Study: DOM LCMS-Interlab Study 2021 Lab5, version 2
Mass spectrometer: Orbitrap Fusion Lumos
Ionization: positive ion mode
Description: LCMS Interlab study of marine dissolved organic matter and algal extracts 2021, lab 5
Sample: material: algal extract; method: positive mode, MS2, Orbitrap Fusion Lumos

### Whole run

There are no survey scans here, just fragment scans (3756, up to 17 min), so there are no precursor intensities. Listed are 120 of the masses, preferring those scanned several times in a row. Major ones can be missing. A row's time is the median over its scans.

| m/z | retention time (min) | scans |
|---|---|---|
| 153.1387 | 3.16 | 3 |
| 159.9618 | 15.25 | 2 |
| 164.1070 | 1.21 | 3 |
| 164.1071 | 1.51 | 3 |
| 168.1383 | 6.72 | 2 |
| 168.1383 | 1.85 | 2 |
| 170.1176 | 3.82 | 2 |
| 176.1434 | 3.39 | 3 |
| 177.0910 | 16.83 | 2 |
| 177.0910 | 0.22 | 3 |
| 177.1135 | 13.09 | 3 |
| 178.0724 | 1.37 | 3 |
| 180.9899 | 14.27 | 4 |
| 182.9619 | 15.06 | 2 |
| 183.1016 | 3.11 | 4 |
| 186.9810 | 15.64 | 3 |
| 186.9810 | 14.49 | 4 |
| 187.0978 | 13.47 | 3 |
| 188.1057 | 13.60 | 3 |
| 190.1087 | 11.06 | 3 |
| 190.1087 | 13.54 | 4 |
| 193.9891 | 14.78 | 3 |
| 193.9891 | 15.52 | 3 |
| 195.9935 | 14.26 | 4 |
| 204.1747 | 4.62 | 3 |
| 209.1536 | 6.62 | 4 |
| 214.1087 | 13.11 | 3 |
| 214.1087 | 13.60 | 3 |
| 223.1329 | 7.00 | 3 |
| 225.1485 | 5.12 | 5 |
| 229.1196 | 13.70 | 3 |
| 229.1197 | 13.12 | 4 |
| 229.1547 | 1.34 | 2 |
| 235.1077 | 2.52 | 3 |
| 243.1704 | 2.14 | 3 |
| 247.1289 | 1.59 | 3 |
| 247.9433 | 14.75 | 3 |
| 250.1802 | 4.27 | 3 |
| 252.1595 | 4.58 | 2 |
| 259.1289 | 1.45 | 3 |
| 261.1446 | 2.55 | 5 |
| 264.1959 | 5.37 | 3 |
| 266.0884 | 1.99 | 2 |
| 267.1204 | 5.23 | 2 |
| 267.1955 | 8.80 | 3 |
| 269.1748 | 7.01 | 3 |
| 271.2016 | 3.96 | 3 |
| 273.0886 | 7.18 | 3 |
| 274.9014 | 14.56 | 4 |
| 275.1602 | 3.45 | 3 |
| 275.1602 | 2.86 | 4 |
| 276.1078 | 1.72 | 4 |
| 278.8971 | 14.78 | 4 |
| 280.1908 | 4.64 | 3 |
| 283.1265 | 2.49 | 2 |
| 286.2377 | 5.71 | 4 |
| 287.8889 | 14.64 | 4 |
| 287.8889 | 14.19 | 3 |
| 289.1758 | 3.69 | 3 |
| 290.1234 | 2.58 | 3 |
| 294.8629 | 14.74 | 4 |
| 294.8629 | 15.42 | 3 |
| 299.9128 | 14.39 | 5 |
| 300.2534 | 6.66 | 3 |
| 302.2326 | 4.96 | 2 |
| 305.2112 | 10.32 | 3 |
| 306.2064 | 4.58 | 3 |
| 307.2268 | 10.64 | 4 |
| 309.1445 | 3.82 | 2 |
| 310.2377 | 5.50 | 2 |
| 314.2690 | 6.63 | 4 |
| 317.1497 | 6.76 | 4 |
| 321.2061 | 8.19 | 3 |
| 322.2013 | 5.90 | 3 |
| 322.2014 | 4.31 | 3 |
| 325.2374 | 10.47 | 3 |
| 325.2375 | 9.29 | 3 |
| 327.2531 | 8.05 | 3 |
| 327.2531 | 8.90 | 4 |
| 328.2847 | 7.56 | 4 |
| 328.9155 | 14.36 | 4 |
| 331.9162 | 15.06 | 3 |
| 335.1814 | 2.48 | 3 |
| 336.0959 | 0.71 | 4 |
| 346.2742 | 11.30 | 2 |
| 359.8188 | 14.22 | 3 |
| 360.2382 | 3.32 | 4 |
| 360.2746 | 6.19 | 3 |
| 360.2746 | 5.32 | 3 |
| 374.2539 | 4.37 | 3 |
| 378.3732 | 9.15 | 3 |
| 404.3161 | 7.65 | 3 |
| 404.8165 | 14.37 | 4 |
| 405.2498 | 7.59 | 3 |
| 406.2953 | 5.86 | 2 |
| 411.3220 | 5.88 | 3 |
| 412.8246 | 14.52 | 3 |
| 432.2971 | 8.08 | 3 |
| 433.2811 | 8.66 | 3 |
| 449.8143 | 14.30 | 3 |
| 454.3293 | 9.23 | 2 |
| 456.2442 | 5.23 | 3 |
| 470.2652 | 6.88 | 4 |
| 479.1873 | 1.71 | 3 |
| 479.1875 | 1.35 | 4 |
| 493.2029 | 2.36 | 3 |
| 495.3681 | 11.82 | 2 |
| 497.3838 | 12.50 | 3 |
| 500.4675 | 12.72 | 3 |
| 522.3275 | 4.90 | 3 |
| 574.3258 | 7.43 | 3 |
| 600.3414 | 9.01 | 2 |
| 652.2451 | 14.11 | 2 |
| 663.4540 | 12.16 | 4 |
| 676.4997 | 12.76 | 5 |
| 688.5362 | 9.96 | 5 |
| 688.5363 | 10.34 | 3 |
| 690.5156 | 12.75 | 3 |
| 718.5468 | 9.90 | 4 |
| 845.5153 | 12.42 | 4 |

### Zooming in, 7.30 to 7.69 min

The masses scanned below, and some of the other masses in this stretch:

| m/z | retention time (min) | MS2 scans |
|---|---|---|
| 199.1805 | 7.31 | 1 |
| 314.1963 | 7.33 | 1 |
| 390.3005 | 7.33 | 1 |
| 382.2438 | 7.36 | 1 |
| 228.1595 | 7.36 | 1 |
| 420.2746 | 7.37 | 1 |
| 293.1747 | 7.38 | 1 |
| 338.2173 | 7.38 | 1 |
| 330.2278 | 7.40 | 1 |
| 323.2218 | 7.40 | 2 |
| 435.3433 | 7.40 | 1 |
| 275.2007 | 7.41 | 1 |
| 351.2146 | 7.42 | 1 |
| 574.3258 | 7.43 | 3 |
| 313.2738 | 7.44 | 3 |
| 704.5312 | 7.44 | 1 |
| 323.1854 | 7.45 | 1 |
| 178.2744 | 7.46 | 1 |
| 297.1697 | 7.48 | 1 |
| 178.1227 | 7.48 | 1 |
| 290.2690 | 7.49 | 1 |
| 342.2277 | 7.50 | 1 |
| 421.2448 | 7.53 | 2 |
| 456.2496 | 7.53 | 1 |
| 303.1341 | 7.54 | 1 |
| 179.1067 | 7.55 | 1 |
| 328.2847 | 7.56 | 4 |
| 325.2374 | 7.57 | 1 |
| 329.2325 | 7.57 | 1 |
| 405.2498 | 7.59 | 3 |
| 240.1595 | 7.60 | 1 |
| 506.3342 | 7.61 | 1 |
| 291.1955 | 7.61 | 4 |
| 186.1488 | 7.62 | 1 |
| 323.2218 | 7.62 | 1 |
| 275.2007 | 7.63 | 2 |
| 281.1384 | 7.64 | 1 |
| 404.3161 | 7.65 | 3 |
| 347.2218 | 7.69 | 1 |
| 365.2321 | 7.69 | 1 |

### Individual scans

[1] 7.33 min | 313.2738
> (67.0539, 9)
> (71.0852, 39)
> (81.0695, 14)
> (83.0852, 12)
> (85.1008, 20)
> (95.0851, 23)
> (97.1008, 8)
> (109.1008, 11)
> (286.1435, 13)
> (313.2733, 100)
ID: Ion formula C19H37O3+; adduct and structure open.
Peaks:
67.0539 C5H7+
71.0852 C5H11+
81.0695 C6H9+
83.0852 C6H11+
85.1008 C6H13+
95.0851 C7H11+
97.1008 C7H13+
109.1008 C8H13+
313.2733 precursor

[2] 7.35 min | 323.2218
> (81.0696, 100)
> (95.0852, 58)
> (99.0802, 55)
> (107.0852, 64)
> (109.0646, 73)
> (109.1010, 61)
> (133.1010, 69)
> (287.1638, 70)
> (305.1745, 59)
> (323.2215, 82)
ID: Ion formula C19H31O4+; adduct and structure open.
Peaks:
81.0696 C6H9+
95.0852 C7H11+
99.0802 C6H11O+
107.0852 C8H11+
109.0646 C7H9O+
109.1010 C8H13+
133.1010 C10H13+
323.2215 precursor

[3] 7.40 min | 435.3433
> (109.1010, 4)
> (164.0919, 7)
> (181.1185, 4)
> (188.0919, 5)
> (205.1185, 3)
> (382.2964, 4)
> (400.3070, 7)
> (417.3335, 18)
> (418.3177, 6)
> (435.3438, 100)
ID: Fragments with one fitting formula: 109.1010 C8H13+.

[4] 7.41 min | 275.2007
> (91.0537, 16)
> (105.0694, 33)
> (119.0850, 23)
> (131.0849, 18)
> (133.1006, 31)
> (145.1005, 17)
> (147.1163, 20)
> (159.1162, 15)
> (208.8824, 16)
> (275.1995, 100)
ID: Ion formula C18H27O2+; adduct and structure open. Likely class: Fatty Acyls.
Peaks:
91.0537 C7H7+
105.0694 C8H9+
119.0850 C9H11+
131.0849 C10H11+
133.1006 C10H13+
145.1005 C11H13+
147.1163 C11H15+
159.1162 C12H15+
275.1995 precursor

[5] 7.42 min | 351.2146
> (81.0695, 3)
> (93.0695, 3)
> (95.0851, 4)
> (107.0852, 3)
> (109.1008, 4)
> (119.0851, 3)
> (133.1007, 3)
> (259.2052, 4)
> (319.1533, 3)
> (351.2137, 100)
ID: Tentative composition C18H32NaO5+.
Peaks:
81.0695 C6H9+
93.0695 C7H9+
95.0851 C7H11+
107.0852 C8H11+
109.1008 C8H13+
119.0851 C9H11+
133.1007 C10H13+
259.2052 C18H27O+
351.2137 precursor

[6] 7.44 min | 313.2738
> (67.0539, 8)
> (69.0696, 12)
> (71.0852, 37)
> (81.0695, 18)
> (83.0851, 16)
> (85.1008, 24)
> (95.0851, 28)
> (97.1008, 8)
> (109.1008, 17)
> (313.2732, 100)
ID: Ion formula C19H37O3+; adduct and structure open.
Peaks:
67.0539 C5H7+
69.0696 C5H9+
71.0852 C5H11+
81.0695 C6H9+
83.0851 C6H11+
85.1008 C6H13+
95.0851 C7H11+
97.1008 C7H13+
109.1008 C8H13+
313.2732 precursor

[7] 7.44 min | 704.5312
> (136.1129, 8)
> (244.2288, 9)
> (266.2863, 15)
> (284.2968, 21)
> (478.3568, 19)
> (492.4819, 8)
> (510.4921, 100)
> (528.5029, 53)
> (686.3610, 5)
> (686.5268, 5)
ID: Tentative composition C38H74NO10+. The call may need more than this one scan.

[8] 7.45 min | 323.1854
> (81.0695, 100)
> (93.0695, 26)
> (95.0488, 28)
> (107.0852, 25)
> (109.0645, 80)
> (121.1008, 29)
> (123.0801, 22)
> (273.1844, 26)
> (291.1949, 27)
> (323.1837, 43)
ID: Ion formula C18H27O5+; adduct and structure open.
Peaks:
81.0695 C6H9+
93.0695 C7H9+
95.0488 C6H7O+
107.0852 C8H11+
109.0645 C7H9O+
121.1008 C9H13+
123.0801 C8H11O+
323.1837 precursor

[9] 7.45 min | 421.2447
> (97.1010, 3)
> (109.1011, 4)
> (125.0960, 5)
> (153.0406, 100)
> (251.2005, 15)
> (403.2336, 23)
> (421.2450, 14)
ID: Likely formula C21H32N4O5 ([M+H]+, ion C21H33N4O5+).
Peaks:
125.0960 C8H13O+
153.0406 C5H5N4O2+
251.2005 C16H27O2+
403.2336 C21H31N4O4+ loss of H2O
421.2450 precursor

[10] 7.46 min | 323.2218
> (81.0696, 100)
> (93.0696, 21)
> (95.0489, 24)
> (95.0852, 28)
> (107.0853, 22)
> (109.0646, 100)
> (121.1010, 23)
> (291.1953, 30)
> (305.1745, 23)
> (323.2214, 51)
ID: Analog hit: FA 18:3;O2 | [M+H-H2O]+ | delta +30.0106 | +CH2O. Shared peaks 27, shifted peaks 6. Ion formula C19H31O4+. The scaffold is a hypothesis.
Peaks:
81.0696 C6H9+
93.0696 C7H9+
95.0489 C6H7O+
95.0852 C7H11+
107.0853 C8H11+
109.0646 C7H9O+
121.1010 C9H13+
323.2214 precursor

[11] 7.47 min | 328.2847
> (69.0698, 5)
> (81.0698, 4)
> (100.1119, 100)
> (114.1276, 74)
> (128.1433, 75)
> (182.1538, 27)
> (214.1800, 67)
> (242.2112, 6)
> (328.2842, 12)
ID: Ion formula C19H38NO3+; adduct and structure open.
Peaks:
69.0698 C5H9+
100.1119 C6H14N+
114.1276 C7H16N+
128.1433 C8H18N+
182.1538 C11H20NO+
214.1800 C12H24NO2+
242.2112 C14H28NO2+ loss of C5H10O
328.2842 precursor

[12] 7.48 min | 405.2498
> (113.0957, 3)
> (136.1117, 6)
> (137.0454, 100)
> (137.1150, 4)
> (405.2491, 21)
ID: Likely formula C21H32N4O4 ([M+H]+, ion C21H33N4O4+).
Peaks:
136.1117 C9H14N+
137.0454 C5H5N4O+
405.2491 precursor

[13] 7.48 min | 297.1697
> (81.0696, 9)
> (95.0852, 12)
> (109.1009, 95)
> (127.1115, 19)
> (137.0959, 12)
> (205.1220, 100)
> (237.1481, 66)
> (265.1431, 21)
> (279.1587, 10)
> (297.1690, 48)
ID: Ion formula C16H25O5+; adduct and structure open.
Peaks:
81.0696 C6H9+
95.0852 C7H11+
109.1009 C8H13+
127.1115 C8H15O+
137.0959 C9H13O+
205.1220 C13H17O2+ loss of C3H8O3
237.1481 C14H21O3+ loss of C2H4O2
265.1431 C15H21O4+ loss of CH4O
279.1587 C16H23O4+ loss of H2O
297.1690 precursor

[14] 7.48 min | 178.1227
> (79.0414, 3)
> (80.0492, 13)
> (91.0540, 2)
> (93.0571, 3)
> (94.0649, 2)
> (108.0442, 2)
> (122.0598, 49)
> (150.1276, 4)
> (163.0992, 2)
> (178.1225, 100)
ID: Likely formula C11H15NO ([M+H]+, ion C11H16NO+).
Peaks:
80.0492 C5H6N+ loss of C6H10O
91.0540 C7H7+ loss of C4H9NO
108.0442 C6H6NO+ loss of C5H10
122.0598 C7H8NO+ loss of C4H8
150.1276 C10H16N+ loss of CO
178.1225 precursor

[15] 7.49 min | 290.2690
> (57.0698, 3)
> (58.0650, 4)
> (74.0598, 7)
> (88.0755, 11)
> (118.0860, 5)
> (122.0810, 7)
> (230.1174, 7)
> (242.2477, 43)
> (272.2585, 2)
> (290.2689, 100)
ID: Ion formula C16H36NO3+; adduct and structure open. Likely class: Organonitrogen compounds.
Peaks:
57.0698 C4H9+
58.0650 C3H8N+
74.0598 C3H8NO+
88.0755 C4H10NO+
118.0860 C5H12NO2+
122.0810 C4H12NO3+
242.2477 C15H32NO+ loss of CH4O2
272.2585 C16H34NO2+ loss of H2O
290.2689 precursor

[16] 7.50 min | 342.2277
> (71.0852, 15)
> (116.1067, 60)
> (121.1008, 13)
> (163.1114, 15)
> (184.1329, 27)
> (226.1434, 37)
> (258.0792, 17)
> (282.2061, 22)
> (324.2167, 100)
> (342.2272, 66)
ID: Ion formula C18H32NO5+; adduct and structure open.
Peaks:
71.0852 C5H11+
116.1067 C6H14NO+
121.1008 C9H13+
163.1114 C11H15O+
184.1329 C10H18NO2+
226.1434 C12H20NO3+
282.2061 C16H28NO3+ loss of C2H4O2
324.2167 C18H30NO4+ loss of H2O
342.2272 precursor

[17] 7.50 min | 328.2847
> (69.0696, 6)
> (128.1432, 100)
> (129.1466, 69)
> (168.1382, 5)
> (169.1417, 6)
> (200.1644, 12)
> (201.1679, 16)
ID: Ion formula C19H38NO3+; adduct and structure open.
Peaks:
69.0696 C5H9+
128.1432 C8H18N+
168.1382 C10H18NO+
200.1644 C11H22NO2+

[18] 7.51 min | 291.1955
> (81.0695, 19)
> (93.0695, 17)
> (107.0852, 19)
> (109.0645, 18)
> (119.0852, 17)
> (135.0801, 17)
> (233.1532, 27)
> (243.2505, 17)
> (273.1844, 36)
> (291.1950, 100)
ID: Ion formula C18H27O3+; adduct and structure open.
Peaks:
81.0695 C6H9+
93.0695 C7H9+
107.0852 C8H11+
109.0645 C7H9O+
119.0852 C9H11+
135.0801 C9H11O+
233.1532 C15H21O2+ loss of C3H6O
273.1844 C18H25O2+ loss of H2O
291.1950 precursor

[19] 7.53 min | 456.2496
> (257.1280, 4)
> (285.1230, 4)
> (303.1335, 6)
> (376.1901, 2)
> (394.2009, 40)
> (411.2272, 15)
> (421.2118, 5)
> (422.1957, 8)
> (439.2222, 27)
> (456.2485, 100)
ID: Ion formula C25H34N3O5+; adduct and structure open.
Peaks:
257.1280 C15H17N2O2+
285.1230 C16H17N2O3+
303.1335 C16H19N2O4+
376.1901 C24H26NO3+
394.2009 C24H28NO4+ loss of CH6N2O
411.2272 C24H31N2O4+ loss of CH3NO
421.2118 C25H29N2O4+ loss of H2O + NH3
439.2222 C25H31N2O5+ loss of NH3
456.2485 precursor

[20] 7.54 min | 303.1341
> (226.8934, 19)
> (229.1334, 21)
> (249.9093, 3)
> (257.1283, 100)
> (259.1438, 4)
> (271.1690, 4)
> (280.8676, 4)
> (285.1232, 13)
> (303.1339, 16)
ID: Ion formula C16H19N2O4+; adduct and structure open.
Peaks:
229.1334 C14H17N2O+ loss of C2H2O3
257.1283 C15H17N2O2+ loss of CH2O2
285.1232 C16H17N2O3+ loss of H2O
303.1339 precursor

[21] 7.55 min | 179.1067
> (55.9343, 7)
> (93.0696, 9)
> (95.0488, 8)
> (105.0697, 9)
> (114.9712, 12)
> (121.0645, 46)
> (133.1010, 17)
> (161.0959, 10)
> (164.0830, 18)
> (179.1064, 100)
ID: Ion formula C11H15O2+; adduct and structure open.
Peaks:
93.0696 C7H9+ loss of C4H6O2
95.0488 C6H7O+ loss of C5H8O
105.0697 C8H9+ loss of C3H6O2
121.0645 C8H9O+ loss of C3H6O
133.1010 C10H13+ loss of CH2O2
161.0959 C11H13O+ loss of H2O
164.0830 C10H12O2+•
179.1064 precursor

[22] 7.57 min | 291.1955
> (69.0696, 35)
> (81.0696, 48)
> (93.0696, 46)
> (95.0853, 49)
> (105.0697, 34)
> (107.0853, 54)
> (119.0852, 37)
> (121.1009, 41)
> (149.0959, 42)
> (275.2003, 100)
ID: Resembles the [M+H-2H2O]+ spectrum of FA 18:2;O3 (m/z 293.2111); the precursor differs by -H2. 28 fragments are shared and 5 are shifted. Ion formula C18H27O3+. The link is tentative.
Peaks:
69.0696 C5H9+
81.0696 C6H9+
93.0696 C7H9+
95.0853 C7H11+
105.0697 C8H9+
107.0853 C8H11+
119.0852 C9H11+
121.1009 C9H13+
149.0959 C10H13O+

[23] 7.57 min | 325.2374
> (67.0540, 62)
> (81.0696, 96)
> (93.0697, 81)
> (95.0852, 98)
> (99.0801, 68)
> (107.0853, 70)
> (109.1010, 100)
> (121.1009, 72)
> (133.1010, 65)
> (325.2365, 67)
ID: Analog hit: FA 18:2 | [M+H]+ | delta +43.9898 | +CO2. 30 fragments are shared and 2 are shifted. Formula C19H32O4, [M+H]+. Treat the relationship as a lead only.
Peaks:
67.0540 C5H7+
81.0696 C6H9+
93.0697 C7H9+
95.0852 C7H11+
99.0801 C6H11O+
107.0853 C8H11+
109.1010 C8H13+
121.1009 C9H13+
133.1010 C10H13+
325.2365 precursor

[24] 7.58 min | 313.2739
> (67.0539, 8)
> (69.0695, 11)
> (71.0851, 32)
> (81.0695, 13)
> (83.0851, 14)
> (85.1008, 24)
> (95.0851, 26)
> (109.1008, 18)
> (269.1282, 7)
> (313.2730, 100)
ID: Ion formula C19H37O3+; adduct and structure open.
Peaks:
67.0539 C5H7+
69.0695 C5H9+
71.0851 C5H11+
81.0695 C6H9+
83.0851 C6H11+
85.1008 C6H13+
95.0851 C7H11+
109.1008 C8H13+
313.2730 precursor

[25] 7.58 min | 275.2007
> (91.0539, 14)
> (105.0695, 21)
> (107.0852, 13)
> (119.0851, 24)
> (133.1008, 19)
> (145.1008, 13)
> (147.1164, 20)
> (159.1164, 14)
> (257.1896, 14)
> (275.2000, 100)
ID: Ion formula C18H27O2+; adduct and structure open. Likely class: Fatty Acyls.
Peaks:
91.0539 C7H7+
105.0695 C8H9+
107.0852 C8H11+
119.0851 C9H11+
133.1008 C10H13+
145.1008 C11H13+
147.1164 C11H15+
159.1164 C12H15+
257.1896 C18H25O+ loss of H2O
275.2000 precursor

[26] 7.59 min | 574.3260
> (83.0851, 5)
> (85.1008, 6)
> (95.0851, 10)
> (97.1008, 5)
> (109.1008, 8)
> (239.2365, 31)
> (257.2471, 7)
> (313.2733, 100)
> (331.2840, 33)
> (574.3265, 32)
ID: A weak lead: SQMG 16:0, C25H48O11S, [M+NH4]+.
Peaks:
83.0851 C6H11+
85.1008 C6H13+
95.0851 C7H11+
97.1008 C7H13+
109.1008 C8H13+
239.2365 C16H31O+
257.2471 C16H33O2+
313.2733 C19H37O3+
331.2840 C19H39O4+
574.3265 precursor

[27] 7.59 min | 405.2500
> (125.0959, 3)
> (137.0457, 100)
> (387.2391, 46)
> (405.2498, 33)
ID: Likely formula C21H32N4O4 ([M+H]+, ion C21H33N4O4+).
Peaks:
137.0457 C5H5N4O+
387.2391 C21H31N4O3+ loss of H2O
405.2498 precursor
Candidates for C21H32N4O4 [M+H]+, with the chance of each:
7% O=C(O)CCCCCCCCCCCCCCC(=O)n1cnc2c(=O)[nH]cnc21 (in silico)
3% CCCCCCC(C(=O)CCCCCCCC(=O)O)n1cnc2c(=O)[nH]cnc21 (in silico)
90% other

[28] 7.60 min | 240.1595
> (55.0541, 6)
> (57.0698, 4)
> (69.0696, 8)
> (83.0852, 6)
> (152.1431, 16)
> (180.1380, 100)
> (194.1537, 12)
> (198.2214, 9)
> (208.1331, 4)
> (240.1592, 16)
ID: Ion formula C13H22NO3+; adduct and structure open.
Peaks:
55.0541 C4H7+
57.0698 C4H9+
69.0696 C5H9+
83.0852 C6H11+
152.1431 C10H18N+ loss of C3H4O3
180.1380 C11H18NO+ loss of C2H4O2
194.1537 C12H20NO+ loss of CH2O2
208.1331 C12H18NO2+ loss of CH4O
240.1592 precursor

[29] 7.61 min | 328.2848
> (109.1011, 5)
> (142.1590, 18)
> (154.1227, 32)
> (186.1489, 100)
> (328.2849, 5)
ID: Tentative composition C19H38NO3+.
Peaks:
109.1011 C8H13+
142.1590 C9H20N+
154.1227 C9H16NO+
186.1489 C10H20NO2+
328.2849 precursor

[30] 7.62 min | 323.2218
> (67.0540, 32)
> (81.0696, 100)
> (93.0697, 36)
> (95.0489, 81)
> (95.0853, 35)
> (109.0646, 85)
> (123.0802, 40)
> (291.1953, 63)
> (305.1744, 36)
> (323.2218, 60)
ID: Ion formula C19H31O4+; adduct and structure open.
Peaks:
67.0540 C5H7+
81.0696 C6H9+
93.0697 C7H9+
95.0489 C6H7O+
95.0853 C7H11+
109.0646 C7H9O+
123.0802 C8H11O+
291.1953 C18H27O3+ loss of CH4O
323.2218 precursor

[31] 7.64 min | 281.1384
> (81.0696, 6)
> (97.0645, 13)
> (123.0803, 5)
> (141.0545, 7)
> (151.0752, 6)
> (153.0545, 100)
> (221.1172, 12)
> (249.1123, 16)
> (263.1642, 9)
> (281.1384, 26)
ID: Likely formula C15H20O5 ([M+H]+, ion C15H21O5+).
Peaks:
81.0696 C6H9+
97.0645 C6H9O+
123.0803 C8H11O+
141.0545 C7H9O3+
151.0752 C9H11O2+
153.0545 C8H9O3+
221.1172 C13H17O3+ loss of C2H4O2
249.1123 C14H17O4+ loss of CH4O
281.1384 precursor

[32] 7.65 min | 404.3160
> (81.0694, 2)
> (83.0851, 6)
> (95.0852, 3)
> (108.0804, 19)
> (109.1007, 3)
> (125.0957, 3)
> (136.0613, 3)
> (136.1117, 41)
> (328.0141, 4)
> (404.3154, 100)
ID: Likely formula C25H41NO3 ([M+H]+, ion C25H42NO3+).
Peaks:
81.0694 C6H9+
83.0851 C6H11+
95.0852 C7H11+
108.0804 C7H10N+
109.1007 C8H13+
125.0957 C8H13O+
136.1117 C9H14N+
404.3154 precursor

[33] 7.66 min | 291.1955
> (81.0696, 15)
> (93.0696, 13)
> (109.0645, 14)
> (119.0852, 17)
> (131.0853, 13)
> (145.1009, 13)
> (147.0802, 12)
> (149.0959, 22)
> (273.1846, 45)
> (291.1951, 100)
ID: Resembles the [M+H-2H2O]+ spectrum of FA 18:2;O3 (m/z 293.2111); the precursor differs by -H2. (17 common, 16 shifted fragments) That gives C18H27O3+. The scaffold is a hypothesis.
Peaks:
81.0696 C6H9+
93.0696 C7H9+
109.0645 C7H9O+
119.0852 C9H11+
131.0853 C10H11+
145.1009 C11H13+
147.0802 C10H11O+
149.0959 C10H13O+
273.1846 C18H25O2+ loss of H2O
291.1951 precursor

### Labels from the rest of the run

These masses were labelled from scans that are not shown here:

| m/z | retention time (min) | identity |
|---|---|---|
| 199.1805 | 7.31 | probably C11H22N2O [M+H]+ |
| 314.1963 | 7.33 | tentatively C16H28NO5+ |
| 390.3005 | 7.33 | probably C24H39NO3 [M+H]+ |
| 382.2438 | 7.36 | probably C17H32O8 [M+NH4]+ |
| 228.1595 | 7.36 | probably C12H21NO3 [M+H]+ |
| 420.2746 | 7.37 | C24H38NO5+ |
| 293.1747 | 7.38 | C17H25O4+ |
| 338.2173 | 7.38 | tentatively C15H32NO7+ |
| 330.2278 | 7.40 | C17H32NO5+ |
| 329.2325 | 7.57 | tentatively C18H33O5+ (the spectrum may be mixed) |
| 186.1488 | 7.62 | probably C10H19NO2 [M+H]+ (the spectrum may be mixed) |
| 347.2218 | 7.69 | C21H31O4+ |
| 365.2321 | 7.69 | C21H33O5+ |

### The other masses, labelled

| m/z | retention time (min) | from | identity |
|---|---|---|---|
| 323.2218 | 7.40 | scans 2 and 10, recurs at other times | C19H31O4+ (perhaps background, or a peak's tail) |
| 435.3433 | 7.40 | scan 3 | unknown |
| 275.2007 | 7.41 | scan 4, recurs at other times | C18H27O2+ (perhaps background, or a peak's tail) |
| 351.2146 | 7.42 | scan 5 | tentatively C18H32NaO5+ |
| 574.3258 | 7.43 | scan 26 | tentatively SQMG 16:0, C25H48O11S [M+NH4]+ |
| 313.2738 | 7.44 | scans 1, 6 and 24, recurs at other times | C19H37O3+ (perhaps background, or a peak's tail) |
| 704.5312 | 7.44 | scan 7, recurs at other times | tentatively C38H74NO10+ (perhaps background, or a peak's tail) |
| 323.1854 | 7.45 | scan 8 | C18H27O5+ |
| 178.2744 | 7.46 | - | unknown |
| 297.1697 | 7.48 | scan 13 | C16H25O5+ |
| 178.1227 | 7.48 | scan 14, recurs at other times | probably C11H15NO [M+H]+ (perhaps background, or a peak's tail) |
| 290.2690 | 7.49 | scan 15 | C16H36NO3+ |
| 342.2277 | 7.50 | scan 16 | C18H32NO5+ |
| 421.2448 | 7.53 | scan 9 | probably C21H32N4O5 [M+H]+ |
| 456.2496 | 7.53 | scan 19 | C25H34N3O5+ |
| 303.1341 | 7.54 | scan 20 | C16H19N2O4+ |
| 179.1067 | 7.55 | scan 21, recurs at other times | C11H15O2+ (perhaps background, or a peak's tail) |
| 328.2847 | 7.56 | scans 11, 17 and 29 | C19H38NO3+ |
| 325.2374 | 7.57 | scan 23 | probably C19H32O4 [M+H]+ |
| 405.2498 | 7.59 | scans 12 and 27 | probably C21H32N4O4 [M+H]+ |
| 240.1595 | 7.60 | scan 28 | C13H22NO3+ |
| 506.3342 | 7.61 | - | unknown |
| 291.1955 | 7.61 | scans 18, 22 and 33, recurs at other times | C18H27O3+ (perhaps background, or a peak's tail) |
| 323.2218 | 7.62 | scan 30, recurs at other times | C19H31O4+ (perhaps background, or a peak's tail) |
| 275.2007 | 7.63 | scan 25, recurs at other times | C18H27O2+ (perhaps background, or a peak's tail) |
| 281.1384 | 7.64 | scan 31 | probably C15H20O5 [M+H]+ |
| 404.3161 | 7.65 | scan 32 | probably C25H41NO3 [M+H]+ |